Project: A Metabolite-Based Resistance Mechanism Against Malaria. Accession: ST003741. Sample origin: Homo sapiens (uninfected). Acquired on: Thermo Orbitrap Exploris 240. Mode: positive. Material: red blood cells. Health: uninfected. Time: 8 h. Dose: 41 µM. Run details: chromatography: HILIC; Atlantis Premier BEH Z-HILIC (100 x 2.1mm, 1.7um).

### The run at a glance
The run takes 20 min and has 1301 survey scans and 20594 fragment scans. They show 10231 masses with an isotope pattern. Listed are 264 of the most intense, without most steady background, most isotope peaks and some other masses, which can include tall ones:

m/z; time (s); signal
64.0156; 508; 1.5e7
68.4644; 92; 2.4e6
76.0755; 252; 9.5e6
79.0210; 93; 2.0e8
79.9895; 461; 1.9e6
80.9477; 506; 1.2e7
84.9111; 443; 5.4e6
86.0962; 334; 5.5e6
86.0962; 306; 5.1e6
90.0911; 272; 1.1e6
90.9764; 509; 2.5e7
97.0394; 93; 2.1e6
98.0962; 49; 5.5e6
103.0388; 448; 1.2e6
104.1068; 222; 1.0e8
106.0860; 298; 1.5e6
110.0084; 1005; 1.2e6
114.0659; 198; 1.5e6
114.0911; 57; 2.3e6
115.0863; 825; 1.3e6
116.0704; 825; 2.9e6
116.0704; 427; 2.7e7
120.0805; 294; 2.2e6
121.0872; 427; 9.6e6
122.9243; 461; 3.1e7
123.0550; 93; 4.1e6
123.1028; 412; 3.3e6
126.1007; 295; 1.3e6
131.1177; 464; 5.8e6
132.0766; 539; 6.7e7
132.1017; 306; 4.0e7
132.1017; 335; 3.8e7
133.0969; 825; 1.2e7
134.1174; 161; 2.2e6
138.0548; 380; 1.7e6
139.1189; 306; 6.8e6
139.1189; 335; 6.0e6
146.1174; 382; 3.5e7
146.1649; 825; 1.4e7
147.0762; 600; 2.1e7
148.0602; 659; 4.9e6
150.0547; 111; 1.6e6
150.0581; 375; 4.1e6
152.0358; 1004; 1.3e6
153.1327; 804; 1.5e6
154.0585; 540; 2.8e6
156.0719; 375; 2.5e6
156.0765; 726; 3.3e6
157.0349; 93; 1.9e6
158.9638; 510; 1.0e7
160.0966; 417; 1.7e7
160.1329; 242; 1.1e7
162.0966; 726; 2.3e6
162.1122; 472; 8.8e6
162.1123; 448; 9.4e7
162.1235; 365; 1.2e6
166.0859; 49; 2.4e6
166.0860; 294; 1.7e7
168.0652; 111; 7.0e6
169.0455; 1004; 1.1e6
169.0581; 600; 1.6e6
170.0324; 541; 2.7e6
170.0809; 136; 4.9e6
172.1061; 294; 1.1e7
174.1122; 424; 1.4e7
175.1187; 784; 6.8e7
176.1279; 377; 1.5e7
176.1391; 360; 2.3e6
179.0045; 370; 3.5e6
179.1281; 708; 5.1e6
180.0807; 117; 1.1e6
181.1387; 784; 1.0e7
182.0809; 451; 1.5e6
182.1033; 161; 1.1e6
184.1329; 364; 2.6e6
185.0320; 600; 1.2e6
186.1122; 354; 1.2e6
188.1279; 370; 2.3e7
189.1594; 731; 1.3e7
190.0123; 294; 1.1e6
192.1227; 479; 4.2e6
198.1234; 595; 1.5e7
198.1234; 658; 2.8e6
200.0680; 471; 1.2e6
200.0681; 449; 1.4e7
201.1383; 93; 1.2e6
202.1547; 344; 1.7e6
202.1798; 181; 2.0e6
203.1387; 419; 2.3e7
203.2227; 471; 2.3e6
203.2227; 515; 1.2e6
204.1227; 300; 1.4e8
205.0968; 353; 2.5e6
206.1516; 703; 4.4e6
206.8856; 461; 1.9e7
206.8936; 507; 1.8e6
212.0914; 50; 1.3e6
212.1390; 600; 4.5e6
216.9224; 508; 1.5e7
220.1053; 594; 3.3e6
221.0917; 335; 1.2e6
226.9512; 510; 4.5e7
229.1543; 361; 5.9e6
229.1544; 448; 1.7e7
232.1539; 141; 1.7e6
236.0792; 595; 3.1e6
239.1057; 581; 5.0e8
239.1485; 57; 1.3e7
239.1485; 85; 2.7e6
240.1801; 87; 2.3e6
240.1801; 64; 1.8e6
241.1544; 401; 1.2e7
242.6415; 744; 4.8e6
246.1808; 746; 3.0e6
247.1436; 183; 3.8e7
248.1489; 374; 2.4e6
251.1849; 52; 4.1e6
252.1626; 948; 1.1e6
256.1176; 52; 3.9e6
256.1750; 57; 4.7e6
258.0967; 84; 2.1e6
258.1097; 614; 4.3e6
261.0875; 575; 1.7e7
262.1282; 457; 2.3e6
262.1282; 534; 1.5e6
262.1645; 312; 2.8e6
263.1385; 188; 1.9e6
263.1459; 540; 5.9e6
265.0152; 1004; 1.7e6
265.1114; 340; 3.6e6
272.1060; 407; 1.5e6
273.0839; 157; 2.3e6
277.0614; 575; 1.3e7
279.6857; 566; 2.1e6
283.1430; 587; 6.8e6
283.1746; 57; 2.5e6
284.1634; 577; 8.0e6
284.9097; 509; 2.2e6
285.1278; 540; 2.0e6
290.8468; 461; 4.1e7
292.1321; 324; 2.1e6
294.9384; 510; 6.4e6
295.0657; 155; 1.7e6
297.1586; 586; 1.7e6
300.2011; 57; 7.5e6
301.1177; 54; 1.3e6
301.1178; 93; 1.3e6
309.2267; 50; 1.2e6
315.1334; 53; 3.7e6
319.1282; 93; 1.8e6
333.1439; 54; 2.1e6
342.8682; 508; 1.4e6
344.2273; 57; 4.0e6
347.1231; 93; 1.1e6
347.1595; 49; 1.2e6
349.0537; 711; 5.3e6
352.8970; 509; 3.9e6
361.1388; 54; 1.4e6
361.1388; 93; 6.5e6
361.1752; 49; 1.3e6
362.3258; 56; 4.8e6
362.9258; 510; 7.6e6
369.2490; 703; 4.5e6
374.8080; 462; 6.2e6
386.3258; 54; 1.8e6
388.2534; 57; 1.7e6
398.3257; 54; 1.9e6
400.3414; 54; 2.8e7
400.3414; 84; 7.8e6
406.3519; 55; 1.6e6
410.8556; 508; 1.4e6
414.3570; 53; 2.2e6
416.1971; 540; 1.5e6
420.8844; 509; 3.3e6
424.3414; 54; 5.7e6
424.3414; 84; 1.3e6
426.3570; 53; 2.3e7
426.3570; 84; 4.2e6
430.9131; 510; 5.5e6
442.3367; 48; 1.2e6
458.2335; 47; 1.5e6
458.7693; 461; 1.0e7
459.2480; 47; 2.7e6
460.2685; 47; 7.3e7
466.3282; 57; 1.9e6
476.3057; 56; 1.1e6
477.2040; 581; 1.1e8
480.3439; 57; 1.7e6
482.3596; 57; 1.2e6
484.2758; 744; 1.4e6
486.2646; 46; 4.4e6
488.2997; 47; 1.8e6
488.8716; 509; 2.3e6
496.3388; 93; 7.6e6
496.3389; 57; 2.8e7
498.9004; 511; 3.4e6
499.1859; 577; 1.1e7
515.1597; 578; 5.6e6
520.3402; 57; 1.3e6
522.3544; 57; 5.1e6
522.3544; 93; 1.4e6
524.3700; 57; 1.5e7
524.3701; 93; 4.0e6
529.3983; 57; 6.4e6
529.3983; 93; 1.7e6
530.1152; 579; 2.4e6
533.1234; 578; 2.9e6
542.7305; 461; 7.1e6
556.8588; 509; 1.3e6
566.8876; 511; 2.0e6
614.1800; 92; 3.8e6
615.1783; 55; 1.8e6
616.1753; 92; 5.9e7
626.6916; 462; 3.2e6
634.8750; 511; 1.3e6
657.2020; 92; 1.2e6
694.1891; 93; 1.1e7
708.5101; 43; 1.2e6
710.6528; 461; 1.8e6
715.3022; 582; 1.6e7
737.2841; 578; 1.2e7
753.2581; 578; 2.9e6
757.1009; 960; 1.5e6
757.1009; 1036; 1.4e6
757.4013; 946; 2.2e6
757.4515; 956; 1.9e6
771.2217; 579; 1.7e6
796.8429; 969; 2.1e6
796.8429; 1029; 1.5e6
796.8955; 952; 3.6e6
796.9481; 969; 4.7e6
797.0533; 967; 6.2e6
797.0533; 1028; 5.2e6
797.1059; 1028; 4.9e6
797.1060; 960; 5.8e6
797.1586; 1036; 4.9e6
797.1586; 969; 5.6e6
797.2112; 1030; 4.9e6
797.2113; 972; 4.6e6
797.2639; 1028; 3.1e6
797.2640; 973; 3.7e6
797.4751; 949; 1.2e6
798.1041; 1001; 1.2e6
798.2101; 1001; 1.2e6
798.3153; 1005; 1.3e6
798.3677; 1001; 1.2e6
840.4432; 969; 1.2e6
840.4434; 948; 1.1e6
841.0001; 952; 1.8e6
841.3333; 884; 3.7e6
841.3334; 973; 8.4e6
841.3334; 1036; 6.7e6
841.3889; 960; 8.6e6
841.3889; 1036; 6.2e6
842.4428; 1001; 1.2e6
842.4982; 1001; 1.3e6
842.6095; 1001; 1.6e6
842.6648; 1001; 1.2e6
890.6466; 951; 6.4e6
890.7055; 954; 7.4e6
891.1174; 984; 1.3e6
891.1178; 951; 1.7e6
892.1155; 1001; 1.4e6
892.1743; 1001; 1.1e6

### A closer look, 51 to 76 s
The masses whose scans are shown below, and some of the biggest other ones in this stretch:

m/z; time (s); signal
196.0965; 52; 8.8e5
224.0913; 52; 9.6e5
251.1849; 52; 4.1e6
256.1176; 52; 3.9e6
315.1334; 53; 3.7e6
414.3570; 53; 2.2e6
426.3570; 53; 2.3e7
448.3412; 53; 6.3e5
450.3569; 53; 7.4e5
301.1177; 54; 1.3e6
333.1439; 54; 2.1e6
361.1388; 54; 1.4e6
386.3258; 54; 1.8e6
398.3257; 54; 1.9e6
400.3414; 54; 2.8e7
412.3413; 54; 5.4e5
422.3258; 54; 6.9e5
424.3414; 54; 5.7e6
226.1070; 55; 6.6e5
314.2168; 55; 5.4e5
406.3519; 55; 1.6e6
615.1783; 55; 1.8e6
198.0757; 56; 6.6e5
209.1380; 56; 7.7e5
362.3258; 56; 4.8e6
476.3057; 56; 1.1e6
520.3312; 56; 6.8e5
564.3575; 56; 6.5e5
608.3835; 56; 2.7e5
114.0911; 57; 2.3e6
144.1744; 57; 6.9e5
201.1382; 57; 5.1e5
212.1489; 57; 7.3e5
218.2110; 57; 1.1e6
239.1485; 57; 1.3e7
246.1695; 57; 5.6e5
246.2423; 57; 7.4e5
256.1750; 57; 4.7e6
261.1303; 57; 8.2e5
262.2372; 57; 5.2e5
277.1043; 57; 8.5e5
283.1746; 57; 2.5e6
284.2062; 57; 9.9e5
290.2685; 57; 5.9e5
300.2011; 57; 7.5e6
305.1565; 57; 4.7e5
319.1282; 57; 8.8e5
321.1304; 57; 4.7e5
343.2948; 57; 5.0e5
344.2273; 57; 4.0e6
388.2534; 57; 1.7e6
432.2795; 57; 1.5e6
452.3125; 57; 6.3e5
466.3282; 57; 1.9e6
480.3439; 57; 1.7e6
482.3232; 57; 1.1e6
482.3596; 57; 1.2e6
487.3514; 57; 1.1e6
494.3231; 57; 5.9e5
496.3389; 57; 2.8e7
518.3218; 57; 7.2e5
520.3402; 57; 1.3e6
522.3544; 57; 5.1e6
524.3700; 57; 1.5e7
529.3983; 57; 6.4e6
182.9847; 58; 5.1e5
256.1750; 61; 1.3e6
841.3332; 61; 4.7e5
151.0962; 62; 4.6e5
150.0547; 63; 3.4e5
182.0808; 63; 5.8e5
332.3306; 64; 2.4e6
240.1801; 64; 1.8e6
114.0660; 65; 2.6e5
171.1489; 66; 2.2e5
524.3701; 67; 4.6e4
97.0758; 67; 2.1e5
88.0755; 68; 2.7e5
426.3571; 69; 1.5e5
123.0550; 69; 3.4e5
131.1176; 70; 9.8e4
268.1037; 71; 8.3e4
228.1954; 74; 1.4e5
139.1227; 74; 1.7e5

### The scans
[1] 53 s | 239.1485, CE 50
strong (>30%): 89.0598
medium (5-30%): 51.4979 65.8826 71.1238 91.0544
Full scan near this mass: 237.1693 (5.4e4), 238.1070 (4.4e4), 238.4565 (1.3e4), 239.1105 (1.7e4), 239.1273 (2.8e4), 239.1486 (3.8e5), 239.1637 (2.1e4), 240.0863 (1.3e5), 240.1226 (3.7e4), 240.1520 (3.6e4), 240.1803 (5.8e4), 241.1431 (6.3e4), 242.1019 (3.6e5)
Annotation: [M+H]+ of C10H22O6; best candidate, uncertain: pentaethylene glycol, OCCOCCOCCOCCOCCO. (p = 0.52).
Peak formulas, by exact mass: m/z 89.0598 C4H9O2+ (C6H14O4 lost) | m/z 91.0544 C7H7+
Chance of each structure for C10H22O6 [M+H]+: pentaethylene glycol, OCCOCCOCCOCCOCCO, p=52% | something else, p=48%

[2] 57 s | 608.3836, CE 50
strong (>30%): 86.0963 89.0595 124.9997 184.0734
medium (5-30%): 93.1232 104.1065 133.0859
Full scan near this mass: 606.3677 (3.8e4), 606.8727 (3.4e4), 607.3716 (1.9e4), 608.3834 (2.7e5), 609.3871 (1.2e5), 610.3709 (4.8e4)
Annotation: Low-mass fragments fit 133.0859 C6H13O3+, 104.1065 C5H14NO+, 89.0595 C4H9O2+, 86.0963 C5H12N+. Commonly read as 133.0859 (polyethylene glycol unit), 104.1065 (choline), 89.0595 (polyethylene glycol unit), though other structures fit. Ranked ion formulas (unconfirmed): C30H60NO7P2+, score 0.41.

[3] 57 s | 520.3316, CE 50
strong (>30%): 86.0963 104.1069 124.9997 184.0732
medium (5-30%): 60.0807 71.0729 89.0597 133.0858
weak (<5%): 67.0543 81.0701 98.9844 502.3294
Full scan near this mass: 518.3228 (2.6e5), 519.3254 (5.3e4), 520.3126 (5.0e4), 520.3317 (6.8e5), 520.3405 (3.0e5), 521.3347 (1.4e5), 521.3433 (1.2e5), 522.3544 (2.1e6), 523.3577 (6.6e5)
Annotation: Low-mass fragments fit 133.0858 C6H13O3+, 104.1069 C5H14NO+, 89.0597 C4H9O2+, 86.0963 C5H12N+, 60.0807 C3H10N+. Commonly read as 104.1069 (choline), though other structures fit.

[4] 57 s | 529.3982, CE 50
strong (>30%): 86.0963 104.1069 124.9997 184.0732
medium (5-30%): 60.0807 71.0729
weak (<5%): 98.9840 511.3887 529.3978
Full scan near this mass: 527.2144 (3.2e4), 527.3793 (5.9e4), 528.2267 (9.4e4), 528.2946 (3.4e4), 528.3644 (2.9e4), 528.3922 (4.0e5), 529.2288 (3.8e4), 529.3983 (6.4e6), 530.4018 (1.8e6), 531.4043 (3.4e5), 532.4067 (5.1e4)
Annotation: Low-mass fragments fit 104.1069 C5H14NO+, 86.0963 C5H12N+, 60.0807 C3H10N+. Commonly read as 104.1069 (choline), though other structures fit. Ranked ion formulas (unconfirmed): C25H58N2O7P+, score 0.09.

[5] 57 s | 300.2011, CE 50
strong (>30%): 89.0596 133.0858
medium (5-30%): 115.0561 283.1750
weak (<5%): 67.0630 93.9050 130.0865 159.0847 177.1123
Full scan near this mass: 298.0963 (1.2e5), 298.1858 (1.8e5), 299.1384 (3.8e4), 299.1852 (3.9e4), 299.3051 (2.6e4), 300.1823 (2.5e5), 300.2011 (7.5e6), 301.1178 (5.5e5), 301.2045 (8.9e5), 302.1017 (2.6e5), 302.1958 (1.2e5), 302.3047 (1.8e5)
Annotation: Likely Hexaethylene glycol, OCCOCCOCCOCCOCCOCCO (C12H26O7, [M+NH4]+). (p = 0.90). Likely class: Organooxygen compounds.
Peak formulas, by exact mass: m/z 89.0596 C4H9O2+ from *CCOCCO | m/z 133.0858 C6H13O3+ from *CCOCCOCCO | m/z 283.1750 C12H27O7+ (NH3 lost)
Chance of each structure for C12H26O7 [M+NH4]+: Hexaethylene glycol, OCCOCCOCCOCCOCCOCCO, p=90% | something else, p=10%

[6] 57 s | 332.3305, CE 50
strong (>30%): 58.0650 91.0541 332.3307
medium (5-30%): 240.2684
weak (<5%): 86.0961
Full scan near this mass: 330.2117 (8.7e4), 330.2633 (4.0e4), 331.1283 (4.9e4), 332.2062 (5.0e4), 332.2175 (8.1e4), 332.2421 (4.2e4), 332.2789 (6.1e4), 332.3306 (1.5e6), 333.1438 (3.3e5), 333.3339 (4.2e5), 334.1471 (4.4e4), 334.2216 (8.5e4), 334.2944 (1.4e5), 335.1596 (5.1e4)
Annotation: Composition C23H42N+; not identified further. (p = 1.00). Likely class: Benzene and substituted derivatives.
Peak formulas, by exact mass: m/z 58.0650 C3H8N+ | m/z 91.0541 C7H7+ | m/z 240.2684 C16H34N+ (C7H8 lost) | m/z 332.3307 C23H42N+ precursor

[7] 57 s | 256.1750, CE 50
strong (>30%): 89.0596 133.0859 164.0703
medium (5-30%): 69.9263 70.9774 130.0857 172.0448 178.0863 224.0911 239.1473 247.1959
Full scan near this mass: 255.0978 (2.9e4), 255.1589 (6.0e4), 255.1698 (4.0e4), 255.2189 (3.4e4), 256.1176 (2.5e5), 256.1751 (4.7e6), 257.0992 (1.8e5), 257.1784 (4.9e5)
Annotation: Appears at about the same time as scan 1, and the two masses fit one molecule, C10H22O6, as [M+H]+ there and [M+NH4]+ here. So this ion is probably C10H26NO6+.

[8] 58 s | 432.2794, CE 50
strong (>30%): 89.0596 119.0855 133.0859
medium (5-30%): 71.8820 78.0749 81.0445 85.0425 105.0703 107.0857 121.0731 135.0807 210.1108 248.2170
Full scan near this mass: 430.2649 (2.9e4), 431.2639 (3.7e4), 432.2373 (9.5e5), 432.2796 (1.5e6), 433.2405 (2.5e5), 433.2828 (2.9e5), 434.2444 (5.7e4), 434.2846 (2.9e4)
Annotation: Likely Nonaethylene glycol, OCCOCCOCCOCCOCCOCCOCCOCCOCCO (C18H38O10, [M+NH4]+). (p = 0.85). Likely class: Organooxygen compounds.
Peak formulas, by exact mass: m/z 89.0596 C4H9O2+ from *CCOCCO | m/z 105.0703 C8H9+ | m/z 107.0857 C8H11+ | m/z 119.0855 C9H11+ | m/z 133.0859 C6H13O3+ from *CCOCCOCCO | m/z 135.0807 C9H11O+
Chance of each structure for C18H38O10 [M+NH4]+: Nonaethylene glycol, OCCOCCOCCOCCOCCOCCOCCOCCOCCO, p=85% | something else, p=15%

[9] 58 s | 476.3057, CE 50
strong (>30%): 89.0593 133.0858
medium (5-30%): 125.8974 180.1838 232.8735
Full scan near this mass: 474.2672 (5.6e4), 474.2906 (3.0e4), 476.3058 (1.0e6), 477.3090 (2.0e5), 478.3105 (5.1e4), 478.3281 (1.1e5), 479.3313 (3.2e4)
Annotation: Likely decaethylene glycol, OCCOCCOCCOCCOCCOCCOCCOCCOCCOCCO (C20H42O11, [M+NH4]+). (p = 0.83). Likely class: Organooxygen compounds.
Peak formulas, by exact mass: m/z 89.0593 C4H9O2+ from *CCOCCO | m/z 133.0858 C6H13O3+ from *CCOCCOCCO
Chance of each structure for C20H42O11 [M+NH4]+: decaethylene glycol, OCCOCCOCCOCCOCCOCCOCCOCCOCCOCCO, p=83% | something else, p=17%

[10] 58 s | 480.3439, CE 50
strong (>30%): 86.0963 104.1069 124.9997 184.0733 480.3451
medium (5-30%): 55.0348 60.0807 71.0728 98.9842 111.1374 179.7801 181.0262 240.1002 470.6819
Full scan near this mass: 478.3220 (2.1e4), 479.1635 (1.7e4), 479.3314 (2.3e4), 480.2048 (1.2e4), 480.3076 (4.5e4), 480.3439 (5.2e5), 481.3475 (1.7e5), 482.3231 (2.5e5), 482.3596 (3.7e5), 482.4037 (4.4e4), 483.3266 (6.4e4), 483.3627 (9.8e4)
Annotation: Ion C24H51NO6P+, likely [M+H]+ of C24H50NO6P; structure open. (p = 0.94). Likely class: Glycerophospholipids.
Peak formulas, by exact mass: m/z 60.0807 C3H10N+ | m/z 86.0963 C5H12N+ | m/z 98.9842 H4O4P+ | m/z 104.1069 C5H14NO+ | m/z 124.9997 C2H6O4P+ | m/z 181.0262 C5H10O5P+ | m/z 184.0733 C5H15NO4P+ | m/z 240.1002 C8H19NO5P+ | m/z 480.3451 C24H51NO6P+ precursor

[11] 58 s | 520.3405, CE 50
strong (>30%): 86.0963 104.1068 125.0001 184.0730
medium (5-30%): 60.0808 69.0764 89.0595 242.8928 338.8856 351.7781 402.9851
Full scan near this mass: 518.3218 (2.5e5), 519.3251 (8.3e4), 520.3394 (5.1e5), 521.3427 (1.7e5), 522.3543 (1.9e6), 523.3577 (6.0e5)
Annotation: Fragments are those of a lysophosphatidylcholine. Mass fits LPC 18:2, C26H50NO7P, as [M+H]+. Double-bond position and branching are not determined.
Peak formulas, by exact mass: m/z 60.0808 C3H10N+ | m/z 86.0963 C5H12N+ | m/z 104.1068 C5H14NO+ | m/z 125.0001 C2H6O4P+ | m/z 184.0730 C5H15NO4P+

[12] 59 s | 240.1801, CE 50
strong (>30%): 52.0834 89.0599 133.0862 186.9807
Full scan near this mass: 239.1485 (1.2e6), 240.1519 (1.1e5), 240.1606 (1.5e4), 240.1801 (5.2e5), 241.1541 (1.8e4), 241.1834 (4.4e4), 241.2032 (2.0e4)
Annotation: Composition C10H26NO5+; not identified further. This scan alone may not settle the call. Much of the strong signal is not assigned to this ion.

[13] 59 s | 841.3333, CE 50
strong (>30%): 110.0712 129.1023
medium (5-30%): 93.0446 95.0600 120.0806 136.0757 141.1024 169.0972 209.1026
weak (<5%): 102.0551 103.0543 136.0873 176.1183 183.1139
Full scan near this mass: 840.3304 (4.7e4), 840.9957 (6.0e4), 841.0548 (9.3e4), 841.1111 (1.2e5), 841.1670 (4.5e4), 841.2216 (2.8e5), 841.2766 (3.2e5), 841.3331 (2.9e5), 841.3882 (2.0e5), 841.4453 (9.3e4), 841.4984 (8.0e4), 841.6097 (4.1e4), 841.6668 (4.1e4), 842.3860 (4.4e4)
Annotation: Low-mass fragments fit 169.0972 C8H13N2O2+, 141.1024 C7H13N2O+, 136.0757 C8H10NO+, 129.1023 C6H13N2O+, 120.0806 C8H10N+, 110.0712 C5H8N3+, 95.0600 C5H7N2+, 93.0446 C5H5N2+. Commonly read as 120.0806 (phenylalanine immonium), 110.0712 (histidine immonium), though other structures fit. The spectrum may be mixed.

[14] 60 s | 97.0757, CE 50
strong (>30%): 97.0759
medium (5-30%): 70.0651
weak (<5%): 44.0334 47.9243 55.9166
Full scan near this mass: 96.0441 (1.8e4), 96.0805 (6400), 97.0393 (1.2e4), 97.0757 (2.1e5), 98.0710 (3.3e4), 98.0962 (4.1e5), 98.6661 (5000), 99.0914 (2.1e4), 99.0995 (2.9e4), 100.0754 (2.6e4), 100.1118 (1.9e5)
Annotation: Best ion formula, uncertain: C5H9N2+.

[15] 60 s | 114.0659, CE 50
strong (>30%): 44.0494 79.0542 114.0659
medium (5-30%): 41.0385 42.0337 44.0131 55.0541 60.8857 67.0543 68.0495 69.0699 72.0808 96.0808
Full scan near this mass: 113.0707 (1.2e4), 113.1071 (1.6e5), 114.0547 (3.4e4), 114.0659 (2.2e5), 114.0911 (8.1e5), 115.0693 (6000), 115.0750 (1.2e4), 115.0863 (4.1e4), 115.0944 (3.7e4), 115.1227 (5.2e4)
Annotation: Ion C4H8N3O+, likely [M+H]+ of C4H7N3O; structure open. The spectrum may be mixed.

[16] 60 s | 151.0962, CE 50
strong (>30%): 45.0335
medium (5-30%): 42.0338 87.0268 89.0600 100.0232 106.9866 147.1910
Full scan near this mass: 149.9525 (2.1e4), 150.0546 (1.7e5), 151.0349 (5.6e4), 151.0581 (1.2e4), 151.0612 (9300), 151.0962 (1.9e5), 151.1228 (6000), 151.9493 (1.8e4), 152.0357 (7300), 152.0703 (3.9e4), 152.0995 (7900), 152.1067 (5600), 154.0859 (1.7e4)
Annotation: Ion C6H15O4+, likely [M+H]+ of C6H14O4; structure open. This scan alone may not settle the call. (p = 0.80).
Peak formulas, by exact mass: m/z 45.0335 C2H5O+ (C4H10O3 lost) | m/z 89.0600 C4H9O2+ (C2H6O2 lost)
Chance of each structure for C6H14O4 [M+H]+: Triethylene glycol, OCCOCCOCCO, p=35% | something else, p=65%

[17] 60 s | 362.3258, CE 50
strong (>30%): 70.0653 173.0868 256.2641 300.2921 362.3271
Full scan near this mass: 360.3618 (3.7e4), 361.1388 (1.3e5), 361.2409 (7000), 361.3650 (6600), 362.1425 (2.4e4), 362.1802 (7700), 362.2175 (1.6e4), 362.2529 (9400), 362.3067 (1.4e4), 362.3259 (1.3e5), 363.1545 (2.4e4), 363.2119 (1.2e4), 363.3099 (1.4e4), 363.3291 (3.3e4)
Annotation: Best ion formula, uncertain: C20H44NO4+. (p = 0.61).
Peak formulas, by exact mass: m/z 70.0653 C4H8N+ | m/z 256.2641 C16H34NO+ (C4H10O3 lost) | m/z 362.3271 C20H44NO4+ precursor

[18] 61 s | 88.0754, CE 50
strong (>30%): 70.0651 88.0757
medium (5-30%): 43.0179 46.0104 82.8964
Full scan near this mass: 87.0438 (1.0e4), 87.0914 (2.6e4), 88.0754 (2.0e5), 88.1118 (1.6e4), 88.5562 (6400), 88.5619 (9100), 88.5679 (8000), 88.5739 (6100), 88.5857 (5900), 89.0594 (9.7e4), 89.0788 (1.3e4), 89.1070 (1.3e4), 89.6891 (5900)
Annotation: Ion C4H10NO+, likely [M+H]+ of C4H9NO; structure open. (p = 0.83).
Peak formulas, by exact mass: m/z 43.0179 C2H3O+ (C2H7N lost) | m/z 70.0651 C4H8N+ (H2O lost) | m/z 88.0757 C4H10NO+ precursor
Chance of each structure for C4H9NO [M+H]+: 2-(1-Aziridinyl)ethanol, OCCN1CC1, p=17% | 3-aminobut-3-en-2-ol, C=C(N)C(C)O, p=3% | (1-methylaziridin-2-yl)methanol, CN1CC1CO, p=3% | something else, p=77%

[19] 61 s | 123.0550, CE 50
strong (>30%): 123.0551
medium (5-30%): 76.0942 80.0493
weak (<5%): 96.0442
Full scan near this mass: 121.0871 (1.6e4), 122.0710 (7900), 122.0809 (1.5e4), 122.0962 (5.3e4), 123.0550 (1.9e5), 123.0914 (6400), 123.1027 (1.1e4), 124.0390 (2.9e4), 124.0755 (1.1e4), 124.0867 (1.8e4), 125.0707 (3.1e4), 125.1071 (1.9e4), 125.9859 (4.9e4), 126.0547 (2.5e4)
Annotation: [M+H]+ of C6H6N2O; best candidate, uncertain: Nicotinamide, NC(=O)c1cccnc1. (p = 0.60).
Peak formulas, by exact mass: m/z 80.0493 C5H6N+ (HNCO lost) | m/z 96.0442 C5H6NO+ (HCN lost) | m/z 123.0551 C6H7N2O+ precursor
Chance of each structure for C6H6N2O [M+H]+: Nicotinamide, NC(=O)c1cccnc1, p=60% | Isonicotinamide, NC(=O)c1ccncc1, p=13% | something else, p=27%

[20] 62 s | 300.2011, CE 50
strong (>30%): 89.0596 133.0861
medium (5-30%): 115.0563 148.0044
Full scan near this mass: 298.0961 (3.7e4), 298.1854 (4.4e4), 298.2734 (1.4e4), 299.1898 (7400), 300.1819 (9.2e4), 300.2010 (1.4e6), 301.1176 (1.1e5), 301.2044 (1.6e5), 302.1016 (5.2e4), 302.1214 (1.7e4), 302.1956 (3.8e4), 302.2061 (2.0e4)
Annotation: Tentatively Hexaethylene glycol, OCCOCCOCCOCCOCCOCCO or a related isomer (C12H26O7, [M+NH4]+). (p = 0.64).
Peak formulas, by exact mass: m/z 89.0596 C4H9O2+ | m/z 133.0861 C6H13O3+
Chance of each structure for C12H26O7 [M+NH4]+: Hexaethylene glycol, OCCOCCOCCOCCOCCOCCO, p=49% | something else, p=51%

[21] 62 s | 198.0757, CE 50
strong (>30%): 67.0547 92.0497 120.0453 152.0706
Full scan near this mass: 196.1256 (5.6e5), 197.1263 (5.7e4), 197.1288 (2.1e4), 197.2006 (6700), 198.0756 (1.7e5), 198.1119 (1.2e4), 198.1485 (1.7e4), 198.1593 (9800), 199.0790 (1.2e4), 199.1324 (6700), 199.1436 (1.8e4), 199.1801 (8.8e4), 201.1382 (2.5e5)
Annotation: Composition C9H12NO4+; not identified further. (p = 1.00).
Peak formulas, by exact mass: m/z 67.0547 C5H7+ (C4H5NO4 lost) | m/z 92.0497 C6H6N+ (C3H6O4 lost) | m/z 152.0706 C8H10NO2+ (CH2O2 lost)

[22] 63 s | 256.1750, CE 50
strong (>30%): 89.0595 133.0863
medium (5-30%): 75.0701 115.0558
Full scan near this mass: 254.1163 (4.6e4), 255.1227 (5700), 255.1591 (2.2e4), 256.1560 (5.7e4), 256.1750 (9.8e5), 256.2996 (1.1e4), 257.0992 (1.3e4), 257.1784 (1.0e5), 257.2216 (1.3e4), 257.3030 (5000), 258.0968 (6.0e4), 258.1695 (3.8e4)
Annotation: Best ion formula, uncertain: C10H26NO6+. (p = 0.52).
Peak formulas, by exact mass: m/z 89.0595 C4H9O2+ | m/z 133.0863 C6H13O3+
Chance of each structure for C10H22O6 [M+NH4]+: pentaethylene glycol, OCCOCCOCCOCCOCCO, p=46% | something else, p=54%

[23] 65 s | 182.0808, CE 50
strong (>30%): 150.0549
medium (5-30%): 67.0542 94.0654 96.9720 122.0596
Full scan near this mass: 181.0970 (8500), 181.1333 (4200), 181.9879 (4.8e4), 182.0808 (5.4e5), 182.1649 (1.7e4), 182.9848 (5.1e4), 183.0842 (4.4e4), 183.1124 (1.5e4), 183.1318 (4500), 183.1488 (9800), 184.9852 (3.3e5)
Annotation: Ion C9H12NO3+, likely [M+H]+ of C9H11NO3; structure open. (p = 0.98).
Peak formulas, by exact mass: m/z 67.0542 C5H7+ (C4H5NO3 lost) | m/z 94.0654 C6H8N+ (C3H4O3 lost) | m/z 122.0596 C7H8NO+ (C2H4O2 lost) | m/z 150.0549 C8H8NO2+ (CH4O lost)
Chance of each structure for C9H11NO3 [M+H]+: 3-hydroxy-5-(methoxymethyl)-2-methylpyridine-4-carbaldehyde, COCc1cnc(C)c(O)c1C=O, p=13% | 1-methoxy-6-methyl-1,3-dihydrofuro[3,4-c]pyridin-7-ol, COC1OCc2cnc(C)c(O)c21, p=7% | something else, p=80%

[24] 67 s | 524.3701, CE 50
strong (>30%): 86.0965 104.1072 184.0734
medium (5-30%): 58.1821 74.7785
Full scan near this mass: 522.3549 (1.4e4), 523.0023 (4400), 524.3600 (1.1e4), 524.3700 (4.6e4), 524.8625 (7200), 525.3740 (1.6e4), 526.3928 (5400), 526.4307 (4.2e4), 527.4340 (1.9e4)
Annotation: Composition C26H55NO7P+; not identified further. (p = 1.00). Likely class: Glycerophospholipids.
Peak formulas, by exact mass: m/z 86.0965 C5H12N+ | m/z 104.1072 C5H14NO+ | m/z 184.0734 C5H15NO4P+

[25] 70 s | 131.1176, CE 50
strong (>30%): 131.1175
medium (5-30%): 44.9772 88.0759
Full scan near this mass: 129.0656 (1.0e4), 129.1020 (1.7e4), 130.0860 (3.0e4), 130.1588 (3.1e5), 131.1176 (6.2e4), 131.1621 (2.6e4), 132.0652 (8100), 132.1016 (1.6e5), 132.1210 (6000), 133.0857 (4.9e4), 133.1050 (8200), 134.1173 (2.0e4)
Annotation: Composition C6H15N2O+; not identified further. (p = 0.93).
Peak formulas, by exact mass: m/z 88.0759 C4H10NO+ (C2H5N lost) | m/z 131.1175 C6H15N2O+ precursor

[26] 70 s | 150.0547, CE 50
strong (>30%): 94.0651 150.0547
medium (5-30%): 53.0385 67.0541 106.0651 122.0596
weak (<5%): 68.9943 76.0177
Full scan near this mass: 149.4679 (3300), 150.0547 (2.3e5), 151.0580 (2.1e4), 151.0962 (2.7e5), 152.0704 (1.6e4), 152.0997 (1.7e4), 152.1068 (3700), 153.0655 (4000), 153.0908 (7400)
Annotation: Comes out with scan 23, which has this ion among its fragments, so it may be a piece broken off in the ion source. Going by this scan only: Composition C8H8NO2+; not identified further. (p = 1.00). Likely class: Pyridines and derivatives.
Peak formulas, by exact mass: m/z 53.0385 C4H5+ (C4H3NO2 lost) | m/z 67.0541 C5H7+ (C3HNO2 lost) | m/z 94.0651 C6H8N+ (C2O2 lost) | m/z 106.0651 C7H8N+ (CO2 lost) | m/z 122.0596 C7H8NO+ (CO lost) | m/z 150.0547 C8H8NO2+ precursor

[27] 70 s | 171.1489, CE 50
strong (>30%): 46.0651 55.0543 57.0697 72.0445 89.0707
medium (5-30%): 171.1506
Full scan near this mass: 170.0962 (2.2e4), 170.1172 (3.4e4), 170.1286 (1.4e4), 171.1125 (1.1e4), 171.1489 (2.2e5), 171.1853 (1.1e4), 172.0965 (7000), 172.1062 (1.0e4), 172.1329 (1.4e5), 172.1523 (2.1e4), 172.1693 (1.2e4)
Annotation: Ion C9H19N2O+, likely [M+H]+ of C9H18N2O; structure open. (p = 0.99). Likely class: Organic carbonic acids and derivatives.
Peak formulas, by exact mass: m/z 46.0651 C2H8N+ (C7H11NO lost) | m/z 55.0543 C4H7+ (C5H12N2O lost) | m/z 57.0697 C4H9+ (C5H10N2O lost) | m/z 72.0445 C3H6NO+ (C6H13N lost) | m/z 89.0707 C3H9N2O+ (C6H10 lost) | m/z 171.1506 C9H19N2O+ precursor
Chance of each structure for C9H18N2O [M+H]+: 3-Cyclohexyl-1,1-dimethylurea, CN(C)C(=O)NC1CCCCC1, p=19% | something else, p=81%

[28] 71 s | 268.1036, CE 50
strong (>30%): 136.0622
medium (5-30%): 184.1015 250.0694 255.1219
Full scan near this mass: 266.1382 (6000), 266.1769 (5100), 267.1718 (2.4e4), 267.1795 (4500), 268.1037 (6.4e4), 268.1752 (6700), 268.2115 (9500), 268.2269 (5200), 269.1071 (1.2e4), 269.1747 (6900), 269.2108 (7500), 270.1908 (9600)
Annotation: Composition C10H14N5O4+; not identified further. (p = 0.92).
Peak formulas, by exact mass: m/z 136.0622 C5H6N5+ (C5H8O4 lost) | m/z 250.0694 C10H10N4O4+•
Chance of each structure for C10H13N5O4 [M+H]+: 2-(hydroxymethyl)-5-(2-imino-1H-purin-9-yl)oxolane-3,4-diol, N=c1nc2c(c[nH]1)ncn2C1OC(CO)C(O)C1O, p=15% | Adenosine, Nc1ncnc2c1ncn2C1OC(CO)C(O)C1O, p=6% | 2-(6-aminopurin-9-yl)oxane-3,4,5-triol, Nc1ncnc2c1ncn2C1OCC(O)C(O)C1O, p=4% | something else, p=75%

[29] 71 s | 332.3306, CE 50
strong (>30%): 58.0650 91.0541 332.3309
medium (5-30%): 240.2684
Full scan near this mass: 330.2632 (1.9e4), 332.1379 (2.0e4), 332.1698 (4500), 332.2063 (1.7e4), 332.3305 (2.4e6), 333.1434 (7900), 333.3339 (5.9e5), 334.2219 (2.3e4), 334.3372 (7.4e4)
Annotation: [M]+ of C23H42N: Benzyl-dimethyl-tetradecylammonium, CCCCCCCCCCCCCC[N+](C)(C)Cc1ccccc1, or an isomer much like it. (p = 0.97). Likely class: Benzene and substituted derivatives.
Peak formulas, by exact mass: m/z 58.0650 C3H8N+ | m/z 91.0541 C7H7+ | m/z 240.2684 C16H34N+ (C7H8 lost) | m/z 332.3309 C23H42N+ precursor

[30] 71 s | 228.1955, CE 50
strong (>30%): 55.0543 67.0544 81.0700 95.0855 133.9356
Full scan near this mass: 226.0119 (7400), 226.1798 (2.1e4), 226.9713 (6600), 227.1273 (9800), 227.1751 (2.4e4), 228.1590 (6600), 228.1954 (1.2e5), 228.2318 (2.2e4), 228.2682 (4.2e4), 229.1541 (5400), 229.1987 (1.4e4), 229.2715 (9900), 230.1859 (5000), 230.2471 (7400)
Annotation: Composition C13H26NO2+; not identified further. (p = 1.00).
Peak formulas, by exact mass: m/z 55.0543 C4H7+ (C9H19NO2 lost) | m/z 67.0544 C5H7+ (C8H19NO2 lost) | m/z 81.0700 C6H9+ (C7H17NO2 lost) | m/z 95.0855 C7H11+ (C6H15NO2 lost)

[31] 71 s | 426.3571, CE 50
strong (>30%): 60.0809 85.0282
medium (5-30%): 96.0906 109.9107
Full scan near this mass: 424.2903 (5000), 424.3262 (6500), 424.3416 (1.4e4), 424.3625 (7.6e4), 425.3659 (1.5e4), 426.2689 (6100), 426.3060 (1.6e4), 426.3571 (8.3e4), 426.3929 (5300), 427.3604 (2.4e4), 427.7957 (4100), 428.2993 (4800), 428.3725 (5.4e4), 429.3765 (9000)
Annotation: Composition C25H48NO4+; not identified further. (p = 0.97). Likely class: Fatty Acyls.
Peak formulas, by exact mass: m/z 60.0809 C3H10N+ | m/z 85.0282 C4H5O2+

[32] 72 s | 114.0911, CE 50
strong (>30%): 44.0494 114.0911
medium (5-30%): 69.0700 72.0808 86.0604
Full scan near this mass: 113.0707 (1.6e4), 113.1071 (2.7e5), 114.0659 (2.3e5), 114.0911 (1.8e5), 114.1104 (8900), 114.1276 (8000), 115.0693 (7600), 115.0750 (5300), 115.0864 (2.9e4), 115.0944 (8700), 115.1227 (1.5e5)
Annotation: Composition C6H12NO+; not identified further. (p = 0.97).
Peak formulas, by exact mass: m/z 44.0494 C2H6N+ (C4H6O lost) | m/z 69.0700 C5H9+ (CH3NO lost) | m/z 72.0808 C4H10N+ (C2H2O lost) | m/z 86.0604 C4H8NO+ (C2H4 lost) | m/z 114.0911 C6H12NO+ precursor

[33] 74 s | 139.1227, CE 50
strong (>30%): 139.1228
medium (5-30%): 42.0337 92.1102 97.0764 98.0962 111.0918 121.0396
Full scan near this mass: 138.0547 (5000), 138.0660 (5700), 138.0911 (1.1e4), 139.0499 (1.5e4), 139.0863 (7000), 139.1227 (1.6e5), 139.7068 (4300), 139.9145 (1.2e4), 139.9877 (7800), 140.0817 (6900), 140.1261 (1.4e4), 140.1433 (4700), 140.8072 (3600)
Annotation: Composition C8H15N2+; not identified further. (p = 1.00).
Peak formulas, by exact mass: m/z 42.0337 C2H4N+ (C6H11N lost) | m/z 97.0764 C5H9N2+ (C3H6 lost) | m/z 98.0962 C6H12N+ (C2H3N lost) | m/z 111.0918 C6H11N2+ (C2H4 lost) | m/z 139.1228 C8H15N2+ precursor

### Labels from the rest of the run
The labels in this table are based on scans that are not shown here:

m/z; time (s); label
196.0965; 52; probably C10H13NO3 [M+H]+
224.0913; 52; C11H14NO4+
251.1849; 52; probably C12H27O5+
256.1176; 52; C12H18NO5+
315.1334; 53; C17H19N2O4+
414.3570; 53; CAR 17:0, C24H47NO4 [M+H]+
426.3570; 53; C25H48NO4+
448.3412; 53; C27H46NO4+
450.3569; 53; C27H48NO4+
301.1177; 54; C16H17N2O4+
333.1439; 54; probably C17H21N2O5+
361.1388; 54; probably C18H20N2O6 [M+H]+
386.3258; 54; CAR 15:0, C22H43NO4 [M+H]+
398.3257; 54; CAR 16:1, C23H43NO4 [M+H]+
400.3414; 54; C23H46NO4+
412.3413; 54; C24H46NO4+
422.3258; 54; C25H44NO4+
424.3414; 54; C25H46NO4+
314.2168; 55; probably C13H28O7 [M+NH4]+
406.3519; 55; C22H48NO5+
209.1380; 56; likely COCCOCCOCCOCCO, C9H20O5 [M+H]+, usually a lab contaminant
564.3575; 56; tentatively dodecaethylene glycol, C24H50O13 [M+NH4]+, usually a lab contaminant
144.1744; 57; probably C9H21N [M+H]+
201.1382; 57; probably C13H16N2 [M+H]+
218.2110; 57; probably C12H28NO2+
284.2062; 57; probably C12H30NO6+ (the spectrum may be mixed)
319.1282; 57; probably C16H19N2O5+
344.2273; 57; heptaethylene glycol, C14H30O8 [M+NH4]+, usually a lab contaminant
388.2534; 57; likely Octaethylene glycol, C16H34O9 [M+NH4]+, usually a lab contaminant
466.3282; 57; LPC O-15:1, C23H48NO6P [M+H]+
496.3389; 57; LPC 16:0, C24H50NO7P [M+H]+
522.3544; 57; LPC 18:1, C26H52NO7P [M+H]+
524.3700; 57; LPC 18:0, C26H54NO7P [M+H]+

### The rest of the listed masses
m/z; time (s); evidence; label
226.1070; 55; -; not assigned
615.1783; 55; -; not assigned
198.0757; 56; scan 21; C9H12NO4+
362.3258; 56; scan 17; tentatively C20H44NO4+
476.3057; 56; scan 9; likely decaethylene glycol, C20H42O11 [M+NH4]+, usually a lab contaminant
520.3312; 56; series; probably a PEG-type polymer or detergent, in a series 44.026 Da apart in neutral mass
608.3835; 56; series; probably a PEG-type polymer or detergent, in a series 44.026 Da apart in neutral mass
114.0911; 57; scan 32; C6H12NO+
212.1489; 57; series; probably a PEG-type polymer or detergent, in a series 44.026 Da apart in neutral mass
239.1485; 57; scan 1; tentatively pentaethylene glycol, C10H22O6 [M+H]+, usually a lab contaminant
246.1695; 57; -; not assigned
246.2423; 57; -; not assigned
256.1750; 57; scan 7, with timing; probably [M+NH4]+ of the molecule that gives 239.1485 (tentatively pentaethylene glycol), usually a lab contaminant
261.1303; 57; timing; probably [M+Na]+ of the molecule that gives 239.1485 (tentatively pentaethylene glycol), usually a lab contaminant
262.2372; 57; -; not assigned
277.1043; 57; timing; probably [M+K]+ of the molecule that gives 239.1485 (tentatively pentaethylene glycol), usually a lab contaminant
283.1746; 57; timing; probably [M+H]+ of the molecule that gives 300.2011 (likely Hexaethylene glycol), usually a lab contaminant
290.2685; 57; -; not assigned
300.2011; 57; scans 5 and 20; likely Hexaethylene glycol, C12H26O7 [M+NH4]+, usually a lab contaminant
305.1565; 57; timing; probably [M+Na]+ of the molecule that gives 300.2011 (likely Hexaethylene glycol), usually a lab contaminant
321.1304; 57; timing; probably [M+K]+ of the molecule that gives 300.2011 (likely Hexaethylene glycol), usually a lab contaminant
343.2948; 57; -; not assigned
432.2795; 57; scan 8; likely Nonaethylene glycol, C18H38O10 [M+NH4]+, usually a lab contaminant
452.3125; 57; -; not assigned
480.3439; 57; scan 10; probably C24H50NO6P [M+H]+
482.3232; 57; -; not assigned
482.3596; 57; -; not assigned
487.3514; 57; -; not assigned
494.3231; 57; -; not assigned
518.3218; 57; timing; probably [M+Na]+ of the molecule that gives 496.3389 (LPC 16:0)
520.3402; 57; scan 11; LPC 18:2, C26H50NO7P [M+H]+
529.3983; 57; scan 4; not assigned
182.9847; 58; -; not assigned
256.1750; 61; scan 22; tentatively C10H26NO6+
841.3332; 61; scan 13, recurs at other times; not assigned (perhaps background, or a peak's tail)
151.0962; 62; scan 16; probably C6H14O4 [M+H]+
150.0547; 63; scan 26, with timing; C8H8NO2+, probably an in-source fragment of the molecule that gives 182.0808 (C9H11NO3)
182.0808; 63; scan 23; probably C9H11NO3 [M+H]+
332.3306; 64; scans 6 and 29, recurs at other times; Benzyl-dimethyl-tetradecylammonium or an isomer, C23H42N [M]+, usually a lab contaminant (perhaps background, or a peak's tail)
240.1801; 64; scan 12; probably C10H26NO5+ (the spectrum may be mixed)
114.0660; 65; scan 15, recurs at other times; probably C4H7N3O [M+H]+ (the spectrum may be mixed) (perhaps background, or a peak's tail)
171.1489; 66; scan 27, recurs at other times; probably C9H18N2O [M+H]+ (perhaps background, or a peak's tail)
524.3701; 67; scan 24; C26H55NO7P+
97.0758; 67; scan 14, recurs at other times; tentatively C5H9N2+ (perhaps background, or a peak's tail)
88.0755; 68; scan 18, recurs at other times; probably C4H9NO [M+H]+ (perhaps background, or a peak's tail)
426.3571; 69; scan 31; C25H48NO4+
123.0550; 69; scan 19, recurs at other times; tentatively Nicotinamide, C6H6N2O [M+H]+ (perhaps background, or a peak's tail)
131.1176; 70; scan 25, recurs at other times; C6H15N2O+ (perhaps background, or a peak's tail)
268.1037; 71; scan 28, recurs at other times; C10H14N5O4+ (perhaps background, or a peak's tail)
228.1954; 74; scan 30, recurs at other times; C13H26NO2+ (perhaps background, or a peak's tail)
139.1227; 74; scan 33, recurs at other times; C8H15N2+ (perhaps background, or a peak's tail)

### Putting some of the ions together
- At 57 s, 4 masses probably come from one molecule, likely Hexaethylene glycol (C12H26O7), usually a lab contaminant: 300.2011 [M+NH4]+, 283.1746 [M+H]+, 305.1565 [M+Na]+ and 321.1304 [M+K]+.
- At 57 s, 2 masses probably come from one molecule, LPC 16:0 (C24H50NO7P): 496.3389 [M+H]+ and 518.3218 [M+Na]+.
- At 57 s, 4 masses probably come from one molecule, tentatively pentaethylene glycol (C10H22O6), usually a lab contaminant: 239.1485 [M+H]+, 261.1303 [M+Na]+, 256.1750 [M+NH4]+ and 277.1043 [M+K]+.
- At 63 s, 2 masses probably come from one molecule, C9H11NO3: 182.0808 [M+H]+ and 150.0547 fragment.